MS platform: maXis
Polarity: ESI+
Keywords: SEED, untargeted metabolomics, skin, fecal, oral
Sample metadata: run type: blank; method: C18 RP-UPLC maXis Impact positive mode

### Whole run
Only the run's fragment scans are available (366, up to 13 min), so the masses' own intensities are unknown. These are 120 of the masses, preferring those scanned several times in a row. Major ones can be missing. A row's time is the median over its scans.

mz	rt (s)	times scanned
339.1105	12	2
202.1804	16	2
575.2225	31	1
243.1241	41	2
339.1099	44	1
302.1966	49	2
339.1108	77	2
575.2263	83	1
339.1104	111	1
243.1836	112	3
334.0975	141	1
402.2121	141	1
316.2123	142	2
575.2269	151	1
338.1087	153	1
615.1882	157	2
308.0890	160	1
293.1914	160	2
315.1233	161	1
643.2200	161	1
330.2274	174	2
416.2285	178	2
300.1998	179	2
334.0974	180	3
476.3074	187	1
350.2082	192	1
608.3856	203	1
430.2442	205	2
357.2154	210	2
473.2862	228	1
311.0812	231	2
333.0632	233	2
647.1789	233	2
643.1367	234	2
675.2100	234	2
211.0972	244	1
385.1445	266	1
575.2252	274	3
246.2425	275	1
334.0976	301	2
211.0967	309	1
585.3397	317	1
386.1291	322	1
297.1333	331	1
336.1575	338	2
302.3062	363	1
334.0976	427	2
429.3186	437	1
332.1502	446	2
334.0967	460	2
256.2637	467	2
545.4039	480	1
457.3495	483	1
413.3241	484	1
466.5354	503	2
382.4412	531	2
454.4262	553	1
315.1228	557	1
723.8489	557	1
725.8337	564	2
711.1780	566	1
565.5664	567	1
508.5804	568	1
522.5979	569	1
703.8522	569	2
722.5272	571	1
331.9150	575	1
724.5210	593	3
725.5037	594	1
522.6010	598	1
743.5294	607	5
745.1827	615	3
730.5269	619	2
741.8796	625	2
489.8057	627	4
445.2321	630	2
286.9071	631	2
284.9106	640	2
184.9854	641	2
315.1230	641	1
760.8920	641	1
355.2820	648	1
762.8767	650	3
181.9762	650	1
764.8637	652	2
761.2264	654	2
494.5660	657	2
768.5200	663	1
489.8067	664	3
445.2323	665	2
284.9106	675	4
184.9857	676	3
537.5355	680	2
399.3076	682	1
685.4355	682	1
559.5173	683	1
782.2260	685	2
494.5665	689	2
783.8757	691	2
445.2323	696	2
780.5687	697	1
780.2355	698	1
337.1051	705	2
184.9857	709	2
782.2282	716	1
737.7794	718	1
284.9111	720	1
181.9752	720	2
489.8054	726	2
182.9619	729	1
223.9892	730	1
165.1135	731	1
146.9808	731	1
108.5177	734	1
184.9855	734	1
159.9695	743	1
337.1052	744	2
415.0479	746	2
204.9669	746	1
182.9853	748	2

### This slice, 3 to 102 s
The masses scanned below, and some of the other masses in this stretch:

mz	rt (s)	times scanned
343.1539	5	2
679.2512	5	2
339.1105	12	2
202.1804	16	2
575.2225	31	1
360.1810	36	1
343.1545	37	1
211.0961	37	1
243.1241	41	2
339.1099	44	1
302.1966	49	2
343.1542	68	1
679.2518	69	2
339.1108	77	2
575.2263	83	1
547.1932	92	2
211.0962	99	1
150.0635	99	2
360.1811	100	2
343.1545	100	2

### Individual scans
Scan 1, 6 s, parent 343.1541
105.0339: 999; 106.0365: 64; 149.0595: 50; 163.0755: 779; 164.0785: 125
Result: Tentatively Di(propylene glycol) dibenzoate, CC(COCC(C)OC(=O)c1ccccc1)OC(=O)c1ccccc1 (C20H22O5, [M+H]+). Estimated probability 0.60.
Chance of each structure for C20H22O5 [M+H]+: Di(propylene glycol) dibenzoate, CC(COCC(C)OC(=O)c1ccccc1)OC(=O)c1ccccc1 0.60 | 2-(2-benzoyloxypropoxy)propyl benzoate, CC(COC(=O)c1ccccc1)OCC(C)OC(=O)c1ccccc1 0.11 | 3-(3-benzoyloxypropoxy)propyl benzoate, O=C(OCCCOCCCOC(=O)c1ccccc1)c1ccccc1 0.10 | 2-(1-benzoyloxypropan-2-yloxy)propyl benzoate, CC(COC(=O)c1ccccc1)OC(C)COC(=O)c1ccccc1 0.09 | other 0.10
Peak formulas, by exact mass: 105.0339: C7H5O+ | 149.0595: C9H9O2+ loss of C11H14O3 | 163.0755: C10H11O2+ loss of C10H12O3

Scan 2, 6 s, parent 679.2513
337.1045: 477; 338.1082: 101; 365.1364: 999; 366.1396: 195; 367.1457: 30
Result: Formula candidates: C40H39O10+ 0.12. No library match.

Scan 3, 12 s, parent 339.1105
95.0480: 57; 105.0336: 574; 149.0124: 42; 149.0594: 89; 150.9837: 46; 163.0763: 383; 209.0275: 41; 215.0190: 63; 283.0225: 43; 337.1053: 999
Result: Tentatively Diethylene glycol dibenzoate, O=C(OCCOCCOC(=O)c1ccccc1)c1ccccc1 (C18H18O5, [M+Na]+). What was isolated is the M+2 isotope of that ion. Estimated probability 0.68.

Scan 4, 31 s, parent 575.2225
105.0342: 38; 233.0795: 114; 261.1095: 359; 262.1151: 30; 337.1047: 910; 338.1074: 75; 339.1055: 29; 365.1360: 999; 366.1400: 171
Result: C31H36NaO9+; most likely C31H36O9 as [M+Na]+. No structure assigned. Estimated probability 0.80.

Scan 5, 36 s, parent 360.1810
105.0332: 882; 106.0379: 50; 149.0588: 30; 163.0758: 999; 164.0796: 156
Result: Tentatively Di(propylene glycol) dibenzoate, CC(COCC(C)OC(=O)c1ccccc1)OC(=O)c1ccccc1 (C20H22O5, [M+NH4]+). Estimated probability 0.63. Class: Benzene and substituted derivatives.
Chance of each structure for C20H22O5 [M+NH4]+: Di(propylene glycol) dibenzoate, CC(COCC(C)OC(=O)c1ccccc1)OC(=O)c1ccccc1 0.63 | 2-(2-benzoyloxypropoxy)propyl benzoate, CC(COC(=O)c1ccccc1)OCC(C)OC(=O)c1ccccc1 0.14 | 2-(1-benzoyloxypropan-2-yloxy)propyl benzoate, CC(COC(=O)c1ccccc1)OC(C)COC(=O)c1ccccc1 0.06 | 3-(3-benzoyloxypropoxy)propyl benzoate, O=C(OCCCOCCCOC(=O)c1ccccc1)c1ccccc1 0.04 | other 0.13
Peak formulas, by exact mass: 105.0332: C7H5O+ | 163.0758: C10H11O2+ loss of C10H15NO3

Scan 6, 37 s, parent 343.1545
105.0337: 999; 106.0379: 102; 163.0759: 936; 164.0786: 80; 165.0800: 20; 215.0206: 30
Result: Tentatively Di(propylene glycol) dibenzoate, CC(COCC(C)OC(=O)c1ccccc1)OC(=O)c1ccccc1 (C20H22O5, [M+H]+). Estimated probability 0.61.
Chance of each structure for C20H22O5 [M+H]+: Di(propylene glycol) dibenzoate, CC(COCC(C)OC(=O)c1ccccc1)OC(=O)c1ccccc1 0.61 | 2-(2-benzoyloxypropoxy)propyl benzoate, CC(COC(=O)c1ccccc1)OCC(C)OC(=O)c1ccccc1 0.11 | 3-(3-benzoyloxypropoxy)propyl benzoate, O=C(OCCCOCCCOC(=O)c1ccccc1)c1ccccc1 0.10 | 2-(1-benzoyloxypropan-2-yloxy)propyl benzoate, CC(COC(=O)c1ccccc1)OC(C)COC(=O)c1ccccc1 0.09 | other 0.09
Peak formulas, by exact mass: 105.0337: C7H5O+ | 163.0759: C10H11O2+ loss of C10H12O3

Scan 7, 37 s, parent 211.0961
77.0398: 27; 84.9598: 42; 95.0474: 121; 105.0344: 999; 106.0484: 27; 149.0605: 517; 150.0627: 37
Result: Likely 2-(2-Hydroxyethoxy)ethyl benzoate, O=C(OCCOCCO)c1ccccc1 (C11H14O4, [M+H]+). Estimated probability 0.75. Class: Benzene and substituted derivatives.
Chance of each structure for C11H14O4 [M+H]+: 2-(2-Hydroxyethoxy)ethyl benzoate, O=C(OCCOCCO)c1ccccc1 0.75 | other 0.25
Peak formulas, by exact mass: 105.0344: C7H5O+ benzoyl | 149.0605: C9H9O2+ loss of C2H6O2

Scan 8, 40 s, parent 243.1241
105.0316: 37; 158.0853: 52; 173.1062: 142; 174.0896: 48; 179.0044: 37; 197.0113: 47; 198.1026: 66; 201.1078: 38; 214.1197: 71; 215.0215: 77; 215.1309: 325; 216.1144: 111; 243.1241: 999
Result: Neutral losses: HCN to 216.1144, CO to 215.1309, CH3NO to 198.1026. Formula candidates: C13H15N4O+ 0.90. Top candidate: [M+H]+ of C13H14N4O. Under C13H15N4O+: peaks explained: 216.1144 C12H14N3O+, 215.1309 C12H15N4+, 198.1026 C12H12N3+, 173.1062 C11H13N2+. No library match.

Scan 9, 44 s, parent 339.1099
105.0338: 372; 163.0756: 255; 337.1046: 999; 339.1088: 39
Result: Tentatively Diethylene glycol dibenzoate, O=C(OCCOCCOC(=O)c1ccccc1)c1ccccc1 (C18H18O5, [M+Na]+). What was isolated is the M+2 isotope of that ion. Estimated probability 0.61.

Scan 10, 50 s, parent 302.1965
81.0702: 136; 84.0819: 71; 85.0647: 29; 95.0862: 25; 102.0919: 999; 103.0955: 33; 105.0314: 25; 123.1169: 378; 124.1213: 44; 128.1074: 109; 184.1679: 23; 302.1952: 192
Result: Tentatively CC1(C)CC(OC(=O)CCC(=O)O)CC(C)(C)N1CCO (C15H27NO5, [M+H]+). Estimated probability 0.66.
Chance of each structure for C15H27NO5 [M+H]+: CC1(C)CC(OC(=O)CCC(=O)O)CC(C)(C)N1CCO 0.66 | CC1(C)CC(O)CC(C)(C)N1CCOC(=O)CCC(=O)O 0.05 | CCON1C(C)(C)CC(OC(=O)CCC(=O)O)CC1(C)C 0.04 | CC(O)N1C(C)(C)CC(OC(=O)CCC(=O)O)CC1(C)C 0.03 | other 0.22
Peak formulas, by exact mass: 81.0702: C6H9+ | 84.0819: C5H10N+ | 102.0919: C5H12NO+ | 123.1169: C9H15+ loss of C6H13NO5 | 128.1074: C7H14NO+ loss of C8H14O4 | 302.1952: C15H28NO5+ precursor

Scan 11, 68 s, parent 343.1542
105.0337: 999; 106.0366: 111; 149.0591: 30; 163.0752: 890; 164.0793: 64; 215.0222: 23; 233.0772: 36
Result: Tentatively Di(propylene glycol) dibenzoate, CC(COCC(C)OC(=O)c1ccccc1)OC(=O)c1ccccc1 (C20H22O5, [M+H]+). Estimated probability 0.60. Class: Benzene and substituted derivatives.
Chance of each structure for C20H22O5 [M+H]+: Di(propylene glycol) dibenzoate, CC(COCC(C)OC(=O)c1ccccc1)OC(=O)c1ccccc1 0.60 | 2-(2-benzoyloxypropoxy)propyl benzoate, CC(COC(=O)c1ccccc1)OCC(C)OC(=O)c1ccccc1 0.11 | 3-(3-benzoyloxypropoxy)propyl benzoate, O=C(OCCCOCCCOC(=O)c1ccccc1)c1ccccc1 0.10 | 2-(1-benzoyloxypropan-2-yloxy)propyl benzoate, CC(COC(=O)c1ccccc1)OC(C)COC(=O)c1ccccc1 0.09 | other 0.10
Peak formulas, by exact mass: 105.0337: C7H5O+ | 163.0752: C10H11O2+ loss of C10H12O3

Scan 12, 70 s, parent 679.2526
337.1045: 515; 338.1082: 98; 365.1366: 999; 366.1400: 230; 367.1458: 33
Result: Formula candidates: C40H39O10+ 0.19. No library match.

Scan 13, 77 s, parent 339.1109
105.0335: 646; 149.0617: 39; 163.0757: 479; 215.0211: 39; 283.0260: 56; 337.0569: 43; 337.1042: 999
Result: Tentatively Diethylene glycol dibenzoate, O=C(OCCOCCOC(=O)c1ccccc1)c1ccccc1 (C18H18O5, [M+Na]+). What was isolated is the M+2 isotope of that ion. Estimated probability 0.66.

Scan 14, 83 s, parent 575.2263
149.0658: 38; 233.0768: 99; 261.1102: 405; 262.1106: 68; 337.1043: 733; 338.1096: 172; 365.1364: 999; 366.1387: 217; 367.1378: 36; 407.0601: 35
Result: C31H36NaO9+; most likely C31H36O9 as [M+Na]+. No structure assigned. Estimated probability 0.80.
Peak formulas, by exact mass: 233.0768: C11H14NaO4+

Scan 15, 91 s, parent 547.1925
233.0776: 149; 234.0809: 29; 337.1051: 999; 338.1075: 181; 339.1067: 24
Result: Formula candidates: C26H31N2O11+ 0.10. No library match.

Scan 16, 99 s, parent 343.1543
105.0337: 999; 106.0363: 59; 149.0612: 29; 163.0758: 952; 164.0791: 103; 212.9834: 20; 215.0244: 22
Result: Tentatively Di(propylene glycol) dibenzoate, CC(COCC(C)OC(=O)c1ccccc1)OC(=O)c1ccccc1 (C20H22O5, [M+H]+). Estimated probability 0.61.
Chance of each structure for C20H22O5 [M+H]+: Di(propylene glycol) dibenzoate, CC(COCC(C)OC(=O)c1ccccc1)OC(=O)c1ccccc1 0.61 | 2-(2-benzoyloxypropoxy)propyl benzoate, CC(COC(=O)c1ccccc1)OCC(C)OC(=O)c1ccccc1 0.11 | 3-(3-benzoyloxypropoxy)propyl benzoate, O=C(OCCCOCCCOC(=O)c1ccccc1)c1ccccc1 0.10 | 2-(1-benzoyloxypropan-2-yloxy)propyl benzoate, CC(COC(=O)c1ccccc1)OC(C)COC(=O)c1ccccc1 0.09 | other 0.09
Peak formulas, by exact mass: 105.0337: C7H5O+ | 163.0758: C10H11O2+ loss of C10H12O3

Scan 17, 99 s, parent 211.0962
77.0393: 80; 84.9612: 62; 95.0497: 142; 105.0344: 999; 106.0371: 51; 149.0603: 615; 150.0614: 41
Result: Likely 2-(2-Hydroxyethoxy)ethyl benzoate, O=C(OCCOCCO)c1ccccc1 (C11H14O4, [M+H]+). Estimated probability 0.75.
Chance of each structure for C11H14O4 [M+H]+: 2-(2-Hydroxyethoxy)ethyl benzoate, O=C(OCCOCCO)c1ccccc1 0.75 | other 0.25
Peak formulas, by exact mass: 77.0393: C6H5+ phenyl | 95.0497: C6H7O+ loss of C5H8O3 | 105.0344: C7H5O+ benzoyl | 149.0603: C9H9O2+ loss of C2H6O2

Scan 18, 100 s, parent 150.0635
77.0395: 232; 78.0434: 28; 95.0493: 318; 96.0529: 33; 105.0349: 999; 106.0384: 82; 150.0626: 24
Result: The ion is C9H9O2+. What was isolated is the M+1 isotope of that ion. Estimated probability 0.97.

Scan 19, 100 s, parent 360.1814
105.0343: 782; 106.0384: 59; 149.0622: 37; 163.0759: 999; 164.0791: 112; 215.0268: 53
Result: Tentatively Di(propylene glycol) dibenzoate, CC(COCC(C)OC(=O)c1ccccc1)OC(=O)c1ccccc1 (C20H22O5, [M+NH4]+). Estimated probability 0.63. Class: Benzene and substituted derivatives.
Chance of each structure for C20H22O5 [M+NH4]+: Di(propylene glycol) dibenzoate, CC(COCC(C)OC(=O)c1ccccc1)OC(=O)c1ccccc1 0.63 | 2-(2-benzoyloxypropoxy)propyl benzoate, CC(COC(=O)c1ccccc1)OCC(C)OC(=O)c1ccccc1 0.14 | 2-(1-benzoyloxypropan-2-yloxy)propyl benzoate, CC(COC(=O)c1ccccc1)OC(C)COC(=O)c1ccccc1 0.06 | 3-(3-benzoyloxypropoxy)propyl benzoate, O=C(OCCCOCCCOC(=O)c1ccccc1)c1ccccc1 0.04 | other 0.13
Peak formulas, by exact mass: 105.0343: C7H5O+ | 163.0759: C10H11O2+ loss of C10H15NO3

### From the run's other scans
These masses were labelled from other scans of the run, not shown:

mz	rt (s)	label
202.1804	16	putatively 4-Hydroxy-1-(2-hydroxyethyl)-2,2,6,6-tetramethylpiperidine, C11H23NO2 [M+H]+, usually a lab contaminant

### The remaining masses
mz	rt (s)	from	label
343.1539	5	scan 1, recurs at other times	tentatively Di(propylene glycol) dibenzoate, C20H22O5 [M+H]+, usually a lab contaminant (perhaps background, or a peak's tail)
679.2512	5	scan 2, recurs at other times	unlabelled (perhaps background, or a peak's tail)
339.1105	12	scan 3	perhaps an isotope peak of C18H18NaO5+
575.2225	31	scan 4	probably C31H36O9 [M+Na]+
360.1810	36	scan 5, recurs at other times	tentatively Di(propylene glycol) dibenzoate, C20H22O5 [M+NH4]+, usually a lab contaminant (perhaps background, or a peak's tail)
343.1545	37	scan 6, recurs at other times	tentatively Di(propylene glycol) dibenzoate, C20H22O5 [M+H]+, usually a lab contaminant (perhaps background, or a peak's tail)
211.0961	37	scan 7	likely 2-(2-Hydroxyethoxy)ethyl benzoate, C11H14O4 [M+H]+, usually a lab contaminant
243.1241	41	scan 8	unlabelled
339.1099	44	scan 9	perhaps an isotope peak of C18H18NaO5+
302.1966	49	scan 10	tentatively CC1(C)CC(OC(=O)CCC(=O)O)CC(C)(C)N1CCO, C15H27NO5 [M+H]+, usually a lab contaminant
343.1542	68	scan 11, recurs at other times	tentatively Di(propylene glycol) dibenzoate, C20H22O5 [M+H]+, usually a lab contaminant (perhaps background, or a peak's tail)
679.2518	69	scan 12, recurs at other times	unlabelled (perhaps background, or a peak's tail)
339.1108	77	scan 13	perhaps an isotope peak of C18H18NaO5+
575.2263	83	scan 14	probably C31H36O9 [M+Na]+
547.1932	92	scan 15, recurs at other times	unlabelled (perhaps background, or a peak's tail)
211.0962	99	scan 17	likely 2-(2-Hydroxyethoxy)ethyl benzoate, C11H14O4 [M+H]+, usually a lab contaminant
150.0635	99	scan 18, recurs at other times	perhaps an isotope peak of C9H9O2+ (perhaps background, or a peak's tail)
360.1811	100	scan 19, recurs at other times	tentatively Di(propylene glycol) dibenzoate, C20H22O5 [M+NH4]+, usually a lab contaminant (perhaps background, or a peak's tail)
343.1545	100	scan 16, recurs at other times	tentatively Di(propylene glycol) dibenzoate, C20H22O5 [M+H]+, usually a lab contaminant (perhaps background, or a peak's tail)